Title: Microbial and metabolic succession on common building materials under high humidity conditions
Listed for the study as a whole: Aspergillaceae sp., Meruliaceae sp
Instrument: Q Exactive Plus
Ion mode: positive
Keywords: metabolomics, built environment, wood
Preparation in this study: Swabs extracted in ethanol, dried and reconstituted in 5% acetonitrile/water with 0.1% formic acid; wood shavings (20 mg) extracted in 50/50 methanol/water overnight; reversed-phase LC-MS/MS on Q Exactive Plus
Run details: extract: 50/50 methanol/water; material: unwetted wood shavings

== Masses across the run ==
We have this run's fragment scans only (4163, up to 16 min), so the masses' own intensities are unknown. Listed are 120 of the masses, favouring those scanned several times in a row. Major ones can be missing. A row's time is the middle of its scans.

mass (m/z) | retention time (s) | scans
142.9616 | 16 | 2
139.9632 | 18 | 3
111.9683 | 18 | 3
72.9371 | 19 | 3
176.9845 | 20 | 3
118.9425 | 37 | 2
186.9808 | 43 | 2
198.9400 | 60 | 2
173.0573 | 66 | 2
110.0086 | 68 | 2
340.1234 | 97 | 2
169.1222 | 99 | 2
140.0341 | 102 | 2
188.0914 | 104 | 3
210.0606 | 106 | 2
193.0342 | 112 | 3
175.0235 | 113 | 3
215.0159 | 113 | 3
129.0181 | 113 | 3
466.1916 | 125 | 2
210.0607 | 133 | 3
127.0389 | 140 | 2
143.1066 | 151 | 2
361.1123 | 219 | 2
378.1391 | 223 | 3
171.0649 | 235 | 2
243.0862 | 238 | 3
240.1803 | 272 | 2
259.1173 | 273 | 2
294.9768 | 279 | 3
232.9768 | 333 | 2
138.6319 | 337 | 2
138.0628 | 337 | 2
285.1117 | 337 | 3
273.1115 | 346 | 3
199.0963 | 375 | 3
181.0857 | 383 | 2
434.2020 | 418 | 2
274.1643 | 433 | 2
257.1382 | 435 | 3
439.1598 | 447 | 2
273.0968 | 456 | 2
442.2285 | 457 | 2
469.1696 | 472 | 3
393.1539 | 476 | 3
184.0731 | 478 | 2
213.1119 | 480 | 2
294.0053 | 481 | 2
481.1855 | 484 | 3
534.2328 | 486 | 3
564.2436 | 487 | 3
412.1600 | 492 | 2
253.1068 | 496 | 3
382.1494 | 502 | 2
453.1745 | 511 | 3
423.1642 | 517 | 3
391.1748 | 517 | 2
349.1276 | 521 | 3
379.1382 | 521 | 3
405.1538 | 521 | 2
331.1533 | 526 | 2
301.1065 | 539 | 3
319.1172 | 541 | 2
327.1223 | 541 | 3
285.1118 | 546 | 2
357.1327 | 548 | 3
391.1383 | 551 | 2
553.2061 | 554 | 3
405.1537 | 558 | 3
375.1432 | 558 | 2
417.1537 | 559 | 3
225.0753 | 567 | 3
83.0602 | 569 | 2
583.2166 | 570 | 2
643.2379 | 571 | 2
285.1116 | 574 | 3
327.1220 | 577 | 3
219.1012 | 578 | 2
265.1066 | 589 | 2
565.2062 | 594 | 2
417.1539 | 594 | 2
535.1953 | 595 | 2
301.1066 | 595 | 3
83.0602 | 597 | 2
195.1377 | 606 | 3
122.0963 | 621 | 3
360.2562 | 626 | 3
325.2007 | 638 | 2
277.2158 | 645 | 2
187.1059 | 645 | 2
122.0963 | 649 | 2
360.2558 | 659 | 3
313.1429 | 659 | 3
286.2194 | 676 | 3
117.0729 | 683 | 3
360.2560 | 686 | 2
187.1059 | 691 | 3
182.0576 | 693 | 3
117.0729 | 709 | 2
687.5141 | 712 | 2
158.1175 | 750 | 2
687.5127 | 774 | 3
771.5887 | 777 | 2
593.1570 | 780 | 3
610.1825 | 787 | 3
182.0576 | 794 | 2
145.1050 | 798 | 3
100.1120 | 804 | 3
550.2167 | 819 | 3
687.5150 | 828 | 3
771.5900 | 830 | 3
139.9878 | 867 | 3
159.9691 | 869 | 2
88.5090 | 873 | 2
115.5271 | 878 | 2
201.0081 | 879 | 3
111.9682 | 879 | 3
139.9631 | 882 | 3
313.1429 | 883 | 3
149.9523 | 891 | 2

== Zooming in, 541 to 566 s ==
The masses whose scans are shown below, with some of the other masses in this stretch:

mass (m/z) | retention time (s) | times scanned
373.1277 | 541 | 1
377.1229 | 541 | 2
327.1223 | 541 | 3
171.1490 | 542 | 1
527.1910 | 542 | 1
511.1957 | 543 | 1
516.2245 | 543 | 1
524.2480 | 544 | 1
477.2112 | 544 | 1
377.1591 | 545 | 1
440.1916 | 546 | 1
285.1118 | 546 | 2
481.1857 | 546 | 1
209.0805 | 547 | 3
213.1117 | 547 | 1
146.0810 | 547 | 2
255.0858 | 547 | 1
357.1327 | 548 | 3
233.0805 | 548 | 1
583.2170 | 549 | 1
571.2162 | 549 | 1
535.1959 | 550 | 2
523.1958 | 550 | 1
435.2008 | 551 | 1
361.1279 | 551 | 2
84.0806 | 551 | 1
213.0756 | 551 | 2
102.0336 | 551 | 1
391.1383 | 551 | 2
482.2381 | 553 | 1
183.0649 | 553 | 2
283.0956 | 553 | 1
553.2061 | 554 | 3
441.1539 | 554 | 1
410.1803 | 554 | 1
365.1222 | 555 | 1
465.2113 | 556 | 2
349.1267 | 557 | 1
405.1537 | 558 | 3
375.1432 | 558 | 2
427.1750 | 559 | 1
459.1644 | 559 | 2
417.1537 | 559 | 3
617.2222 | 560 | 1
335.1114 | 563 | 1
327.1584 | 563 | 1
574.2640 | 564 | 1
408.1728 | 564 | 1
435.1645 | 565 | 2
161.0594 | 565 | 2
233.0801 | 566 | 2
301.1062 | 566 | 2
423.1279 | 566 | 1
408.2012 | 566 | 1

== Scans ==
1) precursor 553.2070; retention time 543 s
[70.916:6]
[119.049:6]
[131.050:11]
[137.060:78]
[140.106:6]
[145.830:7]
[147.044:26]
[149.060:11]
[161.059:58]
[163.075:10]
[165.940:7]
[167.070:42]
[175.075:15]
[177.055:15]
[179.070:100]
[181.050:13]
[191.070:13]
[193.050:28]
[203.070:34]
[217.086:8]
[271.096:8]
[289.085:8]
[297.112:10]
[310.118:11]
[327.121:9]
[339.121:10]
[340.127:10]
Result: Composition C30H33O10+; not identified further. (p = 0.98).
Peaks:
- m/z 119.049 C8H7O+
- m/z 131.050 C9H7O+
- m/z 137.060 C8H9O2+
- m/z 147.044 C9H7O2+
- m/z 149.060 C9H9O2+
- m/z 161.059 C10H9O2+
- m/z 163.075 C10H11O2+
- m/z 167.070 C9H11O3+
- m/z 175.075 C11H11O2+
- m/z 177.055 C10H9O3+
- m/z 179.070 C10H11O3+
- m/z 181.050 C9H9O4+
- m/z 191.070 C11H11O3+
- m/z 203.070 C12H11O3+
- m/z 217.086 C13H13O3+
- m/z 271.096 C16H15O4+
- m/z 289.085 C19H13O3+
- m/z 297.112 C18H17O4+
- m/z 327.121 C19H19O5+
- m/z 339.121 C20H19O5+

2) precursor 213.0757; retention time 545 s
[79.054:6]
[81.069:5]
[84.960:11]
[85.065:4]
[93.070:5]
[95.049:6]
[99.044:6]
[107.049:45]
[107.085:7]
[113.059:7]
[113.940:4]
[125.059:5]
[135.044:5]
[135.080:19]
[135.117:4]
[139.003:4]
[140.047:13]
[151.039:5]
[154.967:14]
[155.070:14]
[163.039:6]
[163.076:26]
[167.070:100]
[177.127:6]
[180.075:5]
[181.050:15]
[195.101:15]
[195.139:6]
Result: Composition C10H13O5+; not identified further. (p = 1.00).
Peaks:
- m/z 79.054 C6H7+ loss of C4H6O5
- m/z 81.069 C6H9+ loss of C4H4O5
- m/z 85.065 C5H9O+ loss of C5H4O4
- m/z 93.070 C7H9+ loss of C3H4O5
- m/z 95.049 C6H7O+ loss of C4H6O4
- m/z 99.044 C5H7O2+ loss of C5H6O3
- m/z 107.049 C7H7O+ loss of C3H6O4
- m/z 107.085 C8H11+ loss of C2H2O5
- m/z 113.059 C6H9O2+ loss of C4H4O3
- m/z 125.059 C7H9O2+ loss of C3H4O3
- m/z 135.044 C8H7O2+ loss of C2H6O3
- m/z 135.080 C9H11O+ loss of CH2O4
- m/z 140.047 C7H8O3+•
- m/z 151.039 C8H7O3+ loss of C2H6O2
- m/z 155.070 C8H11O3+ loss of C2H2O2
- m/z 163.039 C9H7O3+
- m/z 167.070 C9H11O3+ loss of CH2O2
- m/z 181.050 C9H9O4+ loss of CH4O

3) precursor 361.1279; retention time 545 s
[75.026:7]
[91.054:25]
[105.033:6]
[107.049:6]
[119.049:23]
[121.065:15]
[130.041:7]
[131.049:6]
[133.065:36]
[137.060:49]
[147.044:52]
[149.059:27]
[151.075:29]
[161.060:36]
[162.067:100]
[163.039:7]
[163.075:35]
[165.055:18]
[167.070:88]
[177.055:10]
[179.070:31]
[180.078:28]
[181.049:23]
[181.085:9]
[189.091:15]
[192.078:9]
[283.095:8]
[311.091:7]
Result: Composition C19H21O7+; not identified further. (p = 1.00).
Peaks:
- m/z 91.054 C7H7+
- m/z 105.033 C7H5O+
- m/z 107.049 C7H7O+
- m/z 119.049 C8H7O+
- m/z 121.065 C8H9O+
- m/z 131.049 C9H7O+
- m/z 133.065 C9H9O+
- m/z 137.060 C8H9O2+
- m/z 147.044 C9H7O2+
- m/z 149.059 C9H9O2+
- m/z 151.075 C9H11O2+
- m/z 161.060 C10H9O2+
- m/z 162.067 C10H10O2+•
- m/z 163.039 C9H7O3+ loss of C10H14O4
- m/z 163.075 C10H11O2+ loss of C9H10O5
- m/z 165.055 C9H9O3+ loss of C10H12O4
- m/z 167.070 C9H11O3+ loss of C10H10O4
- m/z 177.055 C10H9O3+ loss of C9H12O4
- m/z 179.070 C10H11O3+ loss of C9H10O4
- m/z 180.078 C10H12O3+•
- m/z 181.049 C9H9O4+ loss of C10H12O3
- m/z 181.085 C10H13O3+ loss of C9H8O4
- m/z 189.091 C12H13O2+ loss of C7H8O5
- m/z 283.095 C17H15O4+ loss of C2H6O3
- m/z 311.091 C18H15O5+

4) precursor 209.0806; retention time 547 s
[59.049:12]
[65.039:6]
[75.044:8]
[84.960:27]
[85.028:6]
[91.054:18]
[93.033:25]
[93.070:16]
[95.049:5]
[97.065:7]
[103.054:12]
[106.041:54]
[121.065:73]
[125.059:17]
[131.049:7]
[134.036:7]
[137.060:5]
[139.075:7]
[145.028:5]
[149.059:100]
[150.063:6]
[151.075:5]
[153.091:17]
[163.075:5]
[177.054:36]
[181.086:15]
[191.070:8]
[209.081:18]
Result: Composition C11H13O4+; not identified further. May be an in-source fragment. (p = 1.00).
Peaks:
- m/z 59.049 C3H7O+ loss of C8H6O3
- m/z 65.039 C5H5+ loss of C6H8O4
- m/z 75.044 C3H7O2+ loss of C8H6O2
- m/z 85.028 C4H5O2+ loss of C7H8O2
- m/z 91.054 C7H7+ loss of C4H6O4
- m/z 93.033 C6H5O+ loss of C5H8O3
- m/z 93.070 C7H9+ loss of C4H4O4
- m/z 95.049 C6H7O+ loss of C5H6O3
- m/z 97.065 C6H9O+ loss of C5H4O3
- m/z 103.054 C8H7+ loss of C3H6O4
- m/z 106.041 C7H6O+•
- m/z 121.065 C8H9O+ loss of C3H4O3
- m/z 125.059 C7H9O2+ loss of C4H4O2
- m/z 131.049 C9H7O+ loss of C2H6O3
- m/z 137.060 C8H9O2+ loss of C3H4O2
- m/z 139.075 C8H11O2+ loss of C3H2O2
- m/z 145.028 C9H5O2+
- m/z 149.059 C9H9O2+ loss of C2H4O2
- m/z 151.075 C9H11O2+ loss of C2H2O2
- m/z 153.091 C9H13O2+ loss of C2O2
- m/z 163.075 C10H11O2+ loss of CH2O2
- m/z 177.054 C10H9O3+ loss of CH4O
- m/z 181.086 C10H13O3+ loss of CO
- m/z 191.070 C11H11O3+ loss of H2O
- m/z 209.081 C11H13O4+ (precursor)

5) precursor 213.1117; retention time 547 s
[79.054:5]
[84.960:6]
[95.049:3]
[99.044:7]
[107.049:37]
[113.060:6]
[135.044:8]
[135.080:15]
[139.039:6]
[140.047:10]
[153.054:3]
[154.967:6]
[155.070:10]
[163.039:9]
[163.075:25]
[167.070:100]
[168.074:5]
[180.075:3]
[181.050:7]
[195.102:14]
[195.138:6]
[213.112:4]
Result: Tentatively 4-(3-hydroxypropyl)-2,6-dimethoxyphenol, COc1cc(CCCO)cc(OC)c1O (C11H16O4, [M+H]+). (p = 0.64). Likely class: Phenols.
Ranked candidates for C11H16O4 [M+H]+:
- 4-(3-hydroxypropyl)-2,6-dimethoxyphenol, COc1cc(CCCO)cc(OC)c1O: 0.64
- something else: 0.36
Peaks:
- m/z 79.054 C6H7+ loss of C5H10O4
- m/z 99.044 C5H7O2+ loss of C6H10O2
- m/z 107.049 C7H7O+ loss of C4H10O3
- m/z 113.060 C6H9O2+ loss of C5H8O2
- m/z 135.044 C8H7O2+
- m/z 135.080 C9H11O+ loss of C2H6O3
- m/z 139.039 C7H7O3+ loss of C4H10O
- m/z 155.070 C8H11O3+ loss of C3H6O
- m/z 163.075 C10H11O2+
- m/z 167.070 C9H11O3+ loss of C2H6O
- m/z 213.112 C11H17O4+ (precursor)

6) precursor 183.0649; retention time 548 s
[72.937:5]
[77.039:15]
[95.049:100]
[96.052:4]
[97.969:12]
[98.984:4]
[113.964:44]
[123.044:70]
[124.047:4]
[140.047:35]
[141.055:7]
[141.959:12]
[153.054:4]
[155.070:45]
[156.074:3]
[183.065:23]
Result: Ion C9H11O4+, likely [M+H]+ of C9H10O4; structure open. (p = 0.99).
Ranked candidates for C9H10O4 [M+H]+:
- Syringaldehyde, COc1cc(C=O)cc(OC)c1O: 0.38
- something else: 0.62
Peaks:
- m/z 77.039 C6H5+ loss of C3H6O4
- m/z 95.049 C6H7O+ loss of C3H4O3
- m/z 123.044 C7H7O2+ loss of C2H4O2
- m/z 140.047 C7H8O3+•
- m/z 141.055 C7H9O3+ loss of C2H2O
- m/z 153.054 C8H9O3+ loss of CH2O
- m/z 155.070 C8H11O3+ loss of CO
- m/z 183.065 C9H11O4+ (precursor)

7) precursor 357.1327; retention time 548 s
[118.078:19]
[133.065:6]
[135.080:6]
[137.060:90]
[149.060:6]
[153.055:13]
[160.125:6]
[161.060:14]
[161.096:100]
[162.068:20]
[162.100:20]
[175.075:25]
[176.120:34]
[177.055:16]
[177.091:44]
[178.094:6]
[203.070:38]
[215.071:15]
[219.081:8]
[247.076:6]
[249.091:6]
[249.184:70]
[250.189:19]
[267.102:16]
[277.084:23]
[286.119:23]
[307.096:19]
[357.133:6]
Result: Composition C20H21O6+; not identified further. (p = 0.94).
Ranked candidates:
- Pluviatilol, COc1cc(C2OCC3C(c4ccc5c(c4)OCO5)OCC23)ccc1O as [M+H]+: 0.08
- 6-hydroxypinoresinol, COc1cc(C2OCC3C2COC3(O)c2ccc(O)c(OC)c2)ccc1O as [M+H-H2O]+: 0.04
- Balanophonin, COc1cc(C2Oc3c(OC)cc(C=CC=O)cc3C2CO)ccc1O as [M+H]+: 0.04
- something else: 0.84
Peaks:
- m/z 118.078 C9H10+•
- m/z 133.065 C9H9O+
- m/z 135.080 C9H11O+
- m/z 137.060 C8H9O2+
- m/z 149.060 C9H9O2+
- m/z 153.055 C8H9O3+
- m/z 161.060 C10H9O2+ loss of C10H12O4
- m/z 161.096 C11H13O+ loss of C9H8O5
- m/z 162.068 C10H10O2+•
- m/z 175.075 C11H11O2+ loss of C9H10O4
- m/z 176.120 C12H16O+•
- m/z 177.055 C10H9O3+ loss of C10H12O3
- m/z 177.091 C11H13O2+ loss of C9H8O4
- m/z 203.070 C12H11O3+ loss of C8H10O3
- m/z 215.071 C13H11O3+ loss of C7H10O3
- m/z 219.081 C16H11O+ loss of C4H10O5
- m/z 249.091 C17H13O2+ loss of C3H8O4
- m/z 267.102 C17H15O3+ loss of C3H6O3
- m/z 286.119 C17H18O4+•
- m/z 307.096 C19H15O4+
- m/z 357.133 C20H21O6+ (precursor)

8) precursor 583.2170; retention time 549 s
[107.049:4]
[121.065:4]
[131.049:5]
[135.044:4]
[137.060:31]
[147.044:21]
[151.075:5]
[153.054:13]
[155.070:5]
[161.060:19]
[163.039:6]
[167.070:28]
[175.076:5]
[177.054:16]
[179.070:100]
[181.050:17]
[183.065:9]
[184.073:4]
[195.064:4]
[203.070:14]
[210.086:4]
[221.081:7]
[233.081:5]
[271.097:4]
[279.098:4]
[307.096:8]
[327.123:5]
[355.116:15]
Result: Composition C31H35O11+; not identified further. (p = 0.98).
Peaks:
- m/z 107.049 C7H7O+
- m/z 121.065 C8H9O+
- m/z 131.049 C9H7O+
- m/z 135.044 C8H7O2+
- m/z 137.060 C8H9O2+
- m/z 147.044 C9H7O2+
- m/z 151.075 C9H11O2+
- m/z 153.054 C8H9O3+
- m/z 155.070 C8H11O3+
- m/z 161.060 C10H9O2+
- m/z 163.039 C9H7O3+
- m/z 167.070 C9H11O3+
- m/z 175.076 C11H11O2+
- m/z 177.054 C10H9O3+
- m/z 179.070 C10H11O3+
- m/z 181.050 C9H9O4+
- m/z 183.065 C9H11O4+
- m/z 195.064 C10H11O4+
- m/z 203.070 C12H11O3+
- m/z 221.081 C12H13O4+
- m/z 233.081 C13H13O4+
- m/z 307.096 C19H15O4+
- m/z 327.123 C19H19O5+
- m/z 355.116 C20H19O6+

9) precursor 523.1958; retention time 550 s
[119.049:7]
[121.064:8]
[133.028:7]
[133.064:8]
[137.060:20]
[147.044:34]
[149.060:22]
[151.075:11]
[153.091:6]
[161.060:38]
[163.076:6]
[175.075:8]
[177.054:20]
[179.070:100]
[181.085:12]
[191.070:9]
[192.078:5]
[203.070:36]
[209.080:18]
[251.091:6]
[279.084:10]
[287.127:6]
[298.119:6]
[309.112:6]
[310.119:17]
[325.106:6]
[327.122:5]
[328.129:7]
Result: Composition C29H31O9+; not identified further. (p = 0.95).
Peaks:
- m/z 119.049 C8H7O+
- m/z 121.064 C8H9O+
- m/z 133.028 C8H5O2+
- m/z 133.064 C9H9O+
- m/z 137.060 C8H9O2+
- m/z 147.044 C9H7O2+
- m/z 149.060 C9H9O2+
- m/z 151.075 C9H11O2+
- m/z 153.091 C9H13O2+
- m/z 161.060 C10H9O2+
- m/z 163.076 C10H11O2+
- m/z 175.075 C11H11O2+
- m/z 177.054 C10H9O3+
- m/z 179.070 C10H11O3+
- m/z 181.085 C10H13O3+
- m/z 191.070 C11H11O3+
- m/z 203.070 C12H11O3+
- m/z 209.080 C11H13O4+
- m/z 251.091 C13H15O5+
- m/z 287.127 C17H19O4+
- m/z 309.112 C19H17O4+
- m/z 310.119 C19H18O4+•
- m/z 325.106 C19H17O5+ loss of C10H14O4
- m/z 327.122 C19H19O5+ loss of C10H12O4

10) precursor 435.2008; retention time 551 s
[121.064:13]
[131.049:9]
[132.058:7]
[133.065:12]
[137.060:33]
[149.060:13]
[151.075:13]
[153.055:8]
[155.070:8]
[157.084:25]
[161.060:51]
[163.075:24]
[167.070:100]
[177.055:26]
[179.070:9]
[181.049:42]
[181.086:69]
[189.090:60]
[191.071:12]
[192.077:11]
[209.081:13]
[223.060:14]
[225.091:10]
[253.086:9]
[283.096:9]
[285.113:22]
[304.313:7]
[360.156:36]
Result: Ion C23H31O8+, likely [M+H]+ of C23H30O8; structure open. (p = 0.82).
Peaks:
- m/z 121.064 C8H9O+
- m/z 131.049 C9H7O+
- m/z 133.065 C9H9O+
- m/z 137.060 C8H9O2+
- m/z 149.060 C9H9O2+
- m/z 151.075 C9H11O2+
- m/z 153.055 C8H9O3+
- m/z 155.070 C8H11O3+
- m/z 161.060 C10H9O2+
- m/z 163.075 C10H11O2+
- m/z 167.070 C9H11O3+
- m/z 177.055 C10H9O3+
- m/z 179.070 C10H11O3+
- m/z 181.049 C9H9O4+
- m/z 181.086 C10H13O3+
- m/z 189.090 C12H13O2+
- m/z 191.071 C11H11O3+
- m/z 192.077 C11H12O3+•
- m/z 209.081 C11H13O4+
- m/z 223.060 C11H11O5+
- m/z 225.091 C15H13O2+
- m/z 285.113 C17H17O4+ loss of C6H14O4
- m/z 360.156 C20H24O6+•

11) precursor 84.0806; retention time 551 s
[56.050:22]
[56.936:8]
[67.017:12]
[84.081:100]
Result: Ion C5H10N+, likely [M+H]+ of C5H9N; structure open. (p = 0.93).
Ranked candidates for C5H9N [M+H]+:
- Pentanenitrile, CCCCC#N: 0.18
- 2-Methylbutyronitrile, CCC(C)C#N: 0.04
- 1-methyl-1-azaspiro[2.2]pentane, CN1CC12CC2: 0.03
- something else: 0.75
Peaks:
- m/z 56.050 C3H6N+ loss of C2H4
- m/z 84.081 C5H10N+ (precursor)

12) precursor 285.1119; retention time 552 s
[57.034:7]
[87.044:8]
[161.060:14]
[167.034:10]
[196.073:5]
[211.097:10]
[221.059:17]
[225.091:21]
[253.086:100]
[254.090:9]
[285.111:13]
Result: Composition C17H17O4+; not identified further. (p = 1.00).
Peaks:
- m/z 57.034 C3H5O+
- m/z 87.044 C4H7O2+ loss of C13H10O2
- m/z 161.060 C10H9O2+ loss of C7H8O2
- m/z 167.034 C8H7O4+ loss of C9H10
- m/z 221.059 C15H9O2+
- m/z 225.091 C15H13O2+ loss of C2H4O2
- m/z 253.086 C16H13O3+ loss of CH4O
- m/z 285.111 C17H17O4+ (precursor)

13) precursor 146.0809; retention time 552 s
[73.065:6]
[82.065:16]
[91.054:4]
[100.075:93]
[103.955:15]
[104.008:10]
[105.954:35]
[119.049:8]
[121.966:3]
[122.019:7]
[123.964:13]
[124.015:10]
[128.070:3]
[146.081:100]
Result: Ion C6H12NO3+, likely [M+H]+ of C6H11NO3; structure open. (p = 0.98). Likely class: Carboxylic acids and derivatives.
Ranked candidates for C6H11NO3 [M+H]+:
- CN1CC(O)CC1C(=O)O: 0.06
- O=C(O)C1CCC(O)CN1: 0.06
- O=C(O)C1CC(O)CCN1: 0.03
- something else: 0.85
Peaks:
- m/z 73.065 C4H9O+ loss of C2H3NO2
- m/z 82.065 C5H8N+ loss of CH2O2 + H2O
- m/z 100.075 C5H10NO+ loss of CH2O2
- m/z 146.081 C6H12NO3+ (precursor)

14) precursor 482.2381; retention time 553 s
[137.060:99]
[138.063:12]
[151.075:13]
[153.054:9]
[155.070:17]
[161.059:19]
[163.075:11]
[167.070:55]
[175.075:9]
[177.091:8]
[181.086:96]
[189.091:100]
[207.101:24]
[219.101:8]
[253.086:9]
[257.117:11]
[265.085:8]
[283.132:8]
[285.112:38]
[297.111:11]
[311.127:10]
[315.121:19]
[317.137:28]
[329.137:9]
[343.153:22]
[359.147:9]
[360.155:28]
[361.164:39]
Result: Tentatively COc1cc(C2Oc3c(OC)cc(CCCO)cc3C2CO)cc(OC)c1OC(CO)CO or a related isomer (C24H32O9, [M+NH4]+). (p = 0.50).
Ranked candidates for C24H32O9 [M+NH4]+:
- COc1cc(C2Oc3c(OC)cc(CCCO)cc3C2CO)cc(OC)c1OC(CO)CO: 0.24
- something else: 0.76
Peaks:
- m/z 137.060 C8H9O2+
- m/z 151.075 C9H11O2+
- m/z 153.054 C8H9O3+
- m/z 155.070 C8H11O3+
- m/z 161.059 C10H9O2+
- m/z 163.075 C10H11O2+
- m/z 167.070 C9H11O3+
- m/z 175.075 C11H11O2+
- m/z 177.091 C11H13O2+
- m/z 181.086 C10H13O3+
- m/z 189.091 C12H13O2+
- m/z 207.101 C12H15O3+
- m/z 219.101 C13H15O3+
- m/z 253.086 C16H13O3+
- m/z 257.117 C16H17O3+
- m/z 265.085 C17H13O3+
- m/z 317.137 C18H21O5+ loss of C6H15NO4
- m/z 360.155 C20H24O6+•
- m/z 361.164 C20H25O6+ loss of C4H11NO3

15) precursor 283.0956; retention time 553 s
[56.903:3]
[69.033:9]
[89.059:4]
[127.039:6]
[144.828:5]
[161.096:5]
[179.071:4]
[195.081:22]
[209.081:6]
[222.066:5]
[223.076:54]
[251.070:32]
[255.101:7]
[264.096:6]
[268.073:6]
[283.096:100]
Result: Composition C17H15O4+; not identified further. (p = 0.93).
Peaks:
- m/z 69.033 C4H5O+
- m/z 127.039 C6H7O3+ loss of C11H8O
- m/z 179.071 C10H11O3+ loss of C7H4O
- m/z 195.081 C14H11O+ loss of C3H4O3
- m/z 223.076 C15H11O2+ loss of C2H4O2
- m/z 251.070 C16H11O3+ loss of CH4O
- m/z 255.101 C16H15O3+ loss of CO
- m/z 268.073 C16H12O4+•
- m/z 283.096 C17H15O4+ (precursor)

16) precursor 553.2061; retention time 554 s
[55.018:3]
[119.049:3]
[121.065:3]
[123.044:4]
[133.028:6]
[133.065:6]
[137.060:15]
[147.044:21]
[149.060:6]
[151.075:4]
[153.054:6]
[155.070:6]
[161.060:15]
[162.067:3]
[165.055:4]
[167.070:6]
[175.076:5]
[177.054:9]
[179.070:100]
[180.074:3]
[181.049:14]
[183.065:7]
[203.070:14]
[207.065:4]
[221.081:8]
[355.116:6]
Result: Composition C30H33O10+; not identified further. (p = 0.98).
Peaks:
- m/z 123.044 C7H7O2+
- m/z 133.028 C8H5O2+
- m/z 133.065 C9H9O+
- m/z 137.060 C8H9O2+
- m/z 147.044 C9H7O2+
- m/z 149.060 C9H9O2+
- m/z 153.054 C8H9O3+
- m/z 155.070 C8H11O3+
- m/z 161.060 C10H9O2+
- m/z 167.070 C9H11O3+
- m/z 175.076 C11H11O2+
- m/z 177.054 C10H9O3+
- m/z 179.070 C10H11O3+
- m/z 181.049 C9H9O4+
- m/z 183.065 C9H11O4+
- m/z 203.070 C12H11O3+
- m/z 207.065 C11H11O4+
- m/z 221.081 C12H13O4+
- m/z 355.116 C20H19O6+ loss of C10H14O4

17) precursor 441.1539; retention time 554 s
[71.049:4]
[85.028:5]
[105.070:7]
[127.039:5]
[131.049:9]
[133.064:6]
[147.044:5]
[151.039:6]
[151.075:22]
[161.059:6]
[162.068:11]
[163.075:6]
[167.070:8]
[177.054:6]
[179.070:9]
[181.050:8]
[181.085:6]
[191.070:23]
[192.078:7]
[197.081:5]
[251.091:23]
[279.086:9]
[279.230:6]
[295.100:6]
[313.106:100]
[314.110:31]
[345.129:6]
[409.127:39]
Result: Best ion formula, uncertain: C24H25O8+. (p = 0.60).
Peaks:
- m/z 71.049 C4H7O+
- m/z 85.028 C4H5O2+
- m/z 105.070 C8H9+
- m/z 127.039 C6H7O3+
- m/z 131.049 C9H7O+
- m/z 133.064 C9H9O+
- m/z 147.044 C9H7O2+
- m/z 151.039 C8H7O3+
- m/z 151.075 C9H11O2+
- m/z 161.059 C10H9O2+
- m/z 162.068 C10H10O2+•
- m/z 163.075 C10H11O2+
- m/z 167.070 C9H11O3+
- m/z 177.054 C10H9O3+
- m/z 179.070 C10H11O3+
- m/z 181.050 C9H9O4+
- m/z 181.085 C10H13O3+
- m/z 191.070 C11H11O3+
- m/z 197.081 C10H13O4+
- m/z 251.091 C13H15O5+ loss of C11H10O3
- m/z 279.086 C14H15O6+ loss of C10H10O2
- m/z 313.106 C18H17O5+ loss of C6H8O3
- m/z 409.127 C23H21O7+ loss of CH4O

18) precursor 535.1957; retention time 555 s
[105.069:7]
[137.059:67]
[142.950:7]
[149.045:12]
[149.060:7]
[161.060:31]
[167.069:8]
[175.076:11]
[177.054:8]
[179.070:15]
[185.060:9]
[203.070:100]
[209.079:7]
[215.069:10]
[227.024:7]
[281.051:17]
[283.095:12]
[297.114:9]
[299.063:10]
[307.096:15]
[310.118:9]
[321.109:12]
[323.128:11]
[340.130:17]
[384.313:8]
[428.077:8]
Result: Composition C30H31O9+; not identified further. (p = 0.97).
Peaks:
- m/z 105.069 C8H9+
- m/z 137.059 C8H9O2+
- m/z 149.045 C5H9O5+
- m/z 149.060 C9H9O2+
- m/z 161.060 C10H9O2+
- m/z 167.069 C9H11O3+
- m/z 175.076 C11H11O2+
- m/z 177.054 C10H9O3+
- m/z 179.070 C10H11O3+
- m/z 185.060 C12H9O2+
- m/z 203.070 C12H11O3+
- m/z 283.095 C17H15O4+
- m/z 307.096 C19H15O4+
- m/z 323.128 C20H19O4+
- m/z 340.130 C20H20O5+•

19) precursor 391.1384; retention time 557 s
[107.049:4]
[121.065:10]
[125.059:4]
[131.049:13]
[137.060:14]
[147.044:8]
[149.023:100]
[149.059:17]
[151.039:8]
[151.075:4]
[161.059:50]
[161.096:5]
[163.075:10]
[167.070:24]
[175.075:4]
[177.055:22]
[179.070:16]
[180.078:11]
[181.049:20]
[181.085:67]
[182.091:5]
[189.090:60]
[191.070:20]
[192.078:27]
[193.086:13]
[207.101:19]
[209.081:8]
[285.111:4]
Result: Ion C20H23O8+, likely [M+H]+ of C20H22O8; structure open. (p = 0.85).
Peaks:
- m/z 121.065 C8H9O+
- m/z 131.049 C9H7O+
- m/z 137.060 C8H9O2+
- m/z 147.044 C9H7O2+
- m/z 149.023 C8H5O3+
- m/z 149.059 C9H9O2+
- m/z 151.039 C8H7O3+
- m/z 161.059 C10H9O2+
- m/z 161.096 C11H13O+
- m/z 163.075 C10H11O2+
- m/z 167.070 C9H11O3+
- m/z 177.055 C10H9O3+
- m/z 179.070 C10H11O3+
- m/z 180.078 C10H12O3+•
- m/z 181.049 C9H9O4+
- m/z 181.085 C10H13O3+
- m/z 189.090 C12H13O2+
- m/z 191.070 C11H11O3+
- m/z 192.078 C11H12O3+•
- m/z 193.086 C11H13O3+ loss of C9H10O5
- m/z 207.101 C12H15O3+ loss of C8H8O5
- m/z 209.081 C11H13O4+ loss of C9H10O4
- m/z 285.111 C17H17O4+ loss of C3H6O4

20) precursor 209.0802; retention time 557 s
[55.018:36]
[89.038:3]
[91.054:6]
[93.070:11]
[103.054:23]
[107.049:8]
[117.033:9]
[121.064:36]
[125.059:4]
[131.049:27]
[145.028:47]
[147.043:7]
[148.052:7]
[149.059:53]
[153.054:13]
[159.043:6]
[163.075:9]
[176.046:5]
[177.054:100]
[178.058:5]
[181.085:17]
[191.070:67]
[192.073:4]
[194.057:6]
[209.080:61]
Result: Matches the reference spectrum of Sinapaldehyde. Formula C11H12O4, ion [M+H]+, structure c1(C=CC=O)cc(OC)c(O)c(OC)c1. A positional isomer or stereoisomer could give the same spectrum. Class: Benzenoids > Phenols.
Peaks:
- m/z 55.018 C3H3O+ loss of C8H10O3
- m/z 89.038 C7H5+ loss of C4H8O4
- m/z 91.054 C7H7+ benzyl/tropylium
- m/z 93.070 C7H9+ loss of C4H4O4
- m/z 103.054 C8H7+ loss of C3H6O4
- m/z 107.049 C7H7O+ loss of C4H6O3
- m/z 117.033 C8H5O+ loss of C3H8O3
- m/z 121.064 C8H9O+ loss of C3H4O3
- m/z 131.049 C9H7O+ loss of C2H6O3
- m/z 145.028 C9H5O2+
- m/z 147.043 C9H7O2+ coumaroyl acylium
- m/z 149.059 C9H9O2+ loss of C2H4O2
- m/z 153.054 C8H9O3+ from *c1cc(OC)c(O)c(OC)c1
- m/z 177.054 C10H9O3+ feruloyl acylium
- m/z 191.070 C11H11O3+ loss of H2O
- m/z 209.080 C11H13O4+ (precursor)

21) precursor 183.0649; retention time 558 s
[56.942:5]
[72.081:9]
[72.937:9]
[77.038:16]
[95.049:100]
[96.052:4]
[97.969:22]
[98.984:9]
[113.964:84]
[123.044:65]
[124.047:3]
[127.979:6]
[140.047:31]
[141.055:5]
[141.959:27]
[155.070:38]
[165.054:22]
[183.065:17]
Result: Ion C9H11O4+, likely [M+H]+ of C9H10O4; structure open. (p = 0.99). Likely class: Phenols.
Ranked candidates for C9H10O4 [M+H]+:
- Syringaldehyde, COc1cc(C=O)cc(OC)c1O: 0.38
- something else: 0.62
Peaks:
- m/z 77.038 C6H5+ loss of C3H6O4
- m/z 95.049 C6H7O+ loss of C3H4O3
- m/z 123.044 C7H7O2+ loss of C2H4O2
- m/z 140.047 C7H8O3+•
- m/z 141.055 C7H9O3+ loss of C2H2O
- m/z 155.070 C8H11O3+ loss of CO
- m/z 165.054 C9H9O3+ loss of H2O
- m/z 183.065 C9H11O4+ (precursor)

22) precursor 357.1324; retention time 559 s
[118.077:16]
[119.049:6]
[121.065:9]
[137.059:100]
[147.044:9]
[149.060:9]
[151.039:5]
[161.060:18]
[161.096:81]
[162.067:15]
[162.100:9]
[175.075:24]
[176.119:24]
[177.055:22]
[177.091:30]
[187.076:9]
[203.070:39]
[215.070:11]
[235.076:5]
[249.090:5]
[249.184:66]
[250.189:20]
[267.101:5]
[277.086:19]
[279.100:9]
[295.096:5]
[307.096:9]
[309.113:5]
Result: Composition C20H21O6+; not identified further. (p = 0.94).
Ranked candidates:
- Pluviatilol, COc1cc(C2OCC3C(c4ccc5c(c4)OCO5)OCC23)ccc1O as [M+H]+: 0.08
- 6-hydroxypinoresinol, COc1cc(C2OCC3C2COC3(O)c2ccc(O)c(OC)c2)ccc1O as [M+H-H2O]+: 0.04
- Balanophonin, COc1cc(C2Oc3c(OC)cc(C=CC=O)cc3C2CO)ccc1O as [M+H]+: 0.04
- something else: 0.84
Peaks:
- m/z 118.077 C9H10+•
- m/z 119.049 C8H7O+
- m/z 121.065 C8H9O+
- m/z 137.059 C8H9O2+
- m/z 147.044 C9H7O2+
- m/z 149.060 C9H9O2+
- m/z 151.039 C8H7O3+
- m/z 161.060 C10H9O2+ loss of C10H12O4
- m/z 161.096 C11H13O+ loss of C9H8O5
- m/z 162.067 C10H10O2+•
- m/z 175.075 C11H11O2+ loss of C9H10O4
- m/z 176.119 C12H16O+•
- m/z 177.055 C10H9O3+ loss of C10H12O3
- m/z 177.091 C11H13O2+ loss of C9H8O4
- m/z 187.076 C12H11O2+ loss of C8H10O4
- m/z 203.070 C12H11O3+ loss of C8H10O3
- m/z 215.070 C13H11O3+ loss of C7H10O3
- m/z 249.090 C17H13O2+ loss of C3H8O4
- m/z 267.101 C17H15O3+ loss of C3H6O3
- m/z 277.086 C18H13O3+
- m/z 279.100 C18H15O3+ loss of C2H6O3
- m/z 295.096 C18H15O4+ loss of C2H6O2
- m/z 307.096 C19H15O4+
- m/z 309.113 C19H17O4+ loss of CH4O2

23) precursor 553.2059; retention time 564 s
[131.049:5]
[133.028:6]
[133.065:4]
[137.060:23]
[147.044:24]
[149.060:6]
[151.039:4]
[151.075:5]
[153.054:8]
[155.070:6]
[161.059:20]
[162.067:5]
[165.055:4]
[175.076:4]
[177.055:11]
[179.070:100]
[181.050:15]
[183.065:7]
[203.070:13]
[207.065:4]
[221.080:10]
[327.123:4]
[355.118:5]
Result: Composition C30H33O10+; not identified further. (p = 0.98).
Peaks:
- m/z 131.049 C9H7O+
- m/z 133.028 C8H5O2+
- m/z 133.065 C9H9O+
- m/z 137.060 C8H9O2+
- m/z 147.044 C9H7O2+
- m/z 149.060 C9H9O2+
- m/z 151.075 C9H11O2+
- m/z 153.054 C8H9O3+
- m/z 155.070 C8H11O3+
- m/z 161.059 C10H9O2+
- m/z 165.055 C9H9O3+
- m/z 175.076 C11H11O2+
- m/z 177.055 C10H9O3+
- m/z 179.070 C10H11O3+
- m/z 181.050 C9H9O4+
- m/z 183.065 C9H11O4+
- m/z 203.070 C12H11O3+
- m/z 221.080 C12H13O4+
- m/z 355.118 C20H19O6+ loss of C10H14O4

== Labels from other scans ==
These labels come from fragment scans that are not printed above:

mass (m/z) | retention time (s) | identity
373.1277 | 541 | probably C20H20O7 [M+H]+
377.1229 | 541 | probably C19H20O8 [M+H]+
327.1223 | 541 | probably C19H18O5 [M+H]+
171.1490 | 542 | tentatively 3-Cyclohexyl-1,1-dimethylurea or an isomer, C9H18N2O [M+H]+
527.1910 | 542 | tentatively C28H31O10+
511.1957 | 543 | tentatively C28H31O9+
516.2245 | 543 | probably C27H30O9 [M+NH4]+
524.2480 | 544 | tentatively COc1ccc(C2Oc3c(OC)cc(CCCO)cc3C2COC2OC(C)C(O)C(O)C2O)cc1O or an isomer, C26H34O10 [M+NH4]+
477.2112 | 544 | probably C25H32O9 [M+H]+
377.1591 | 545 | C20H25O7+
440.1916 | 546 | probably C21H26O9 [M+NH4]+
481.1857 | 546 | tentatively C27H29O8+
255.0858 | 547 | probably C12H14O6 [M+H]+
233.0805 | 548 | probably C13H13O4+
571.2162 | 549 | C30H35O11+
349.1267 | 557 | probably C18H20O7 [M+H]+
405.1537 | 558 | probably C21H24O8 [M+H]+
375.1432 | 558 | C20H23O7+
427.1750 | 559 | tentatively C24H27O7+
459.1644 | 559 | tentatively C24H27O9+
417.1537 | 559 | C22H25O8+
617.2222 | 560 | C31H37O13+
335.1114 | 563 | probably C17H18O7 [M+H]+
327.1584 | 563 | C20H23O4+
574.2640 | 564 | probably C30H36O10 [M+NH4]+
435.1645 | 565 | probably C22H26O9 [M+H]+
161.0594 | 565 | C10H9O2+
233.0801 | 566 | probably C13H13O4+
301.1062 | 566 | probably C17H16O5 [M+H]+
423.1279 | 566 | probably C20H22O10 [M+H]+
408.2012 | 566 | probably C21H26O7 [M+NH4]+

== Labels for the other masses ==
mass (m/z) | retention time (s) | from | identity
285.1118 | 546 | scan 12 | C17H17O4+
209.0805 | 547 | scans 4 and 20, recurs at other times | putatively Sinapaldehyde, C11H12O4 [M+H]+ (perhaps background, or a peak's tail)
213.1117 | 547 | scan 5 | tentatively 4-(3-hydroxypropyl)-2,6-dimethoxyphenol, C11H16O4 [M+H]+
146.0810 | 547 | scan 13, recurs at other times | probably C6H11NO3 [M+H]+ (perhaps background, or a peak's tail)
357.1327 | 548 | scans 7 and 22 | C20H21O6+
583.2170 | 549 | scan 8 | C31H35O11+
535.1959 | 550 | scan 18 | C30H31O9+
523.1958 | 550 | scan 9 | C29H31O9+
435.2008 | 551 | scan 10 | probably C23H30O8 [M+H]+
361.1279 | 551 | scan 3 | C19H21O7+
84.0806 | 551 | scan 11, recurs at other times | probably C5H9N [M+H]+ (perhaps background, or a peak's tail)
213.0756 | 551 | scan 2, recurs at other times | C10H13O5+ (perhaps background, or a peak's tail)
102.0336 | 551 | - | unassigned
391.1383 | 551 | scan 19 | probably C20H22O8 [M+H]+
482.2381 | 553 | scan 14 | tentatively COc1cc(C2Oc3c(OC)cc(CCCO)cc3C2CO)cc(OC)c1OC(CO)CO or an isomer, C24H32O9 [M+NH4]+
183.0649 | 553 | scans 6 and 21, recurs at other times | probably C9H10O4 [M+H]+ (perhaps background, or a peak's tail)
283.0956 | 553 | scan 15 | C17H15O4+
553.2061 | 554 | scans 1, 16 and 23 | C30H33O10+
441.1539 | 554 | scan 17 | tentatively C24H25O8+
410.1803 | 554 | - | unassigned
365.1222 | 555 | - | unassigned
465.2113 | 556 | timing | probably [M+H]+ of the molecule that gives 482.2381 (C24H32O9)
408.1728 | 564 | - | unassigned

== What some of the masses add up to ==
- At 553 s, 2 masses probably come from one molecule, tentatively COc1cc(C2Oc3c(OC)cc(CCCO)cc3C2CO)cc(OC)c1OC(CO)CO or an isomer (C24H32O9): 482.2381 [M+NH4]+ and 465.2113 [M+H]+.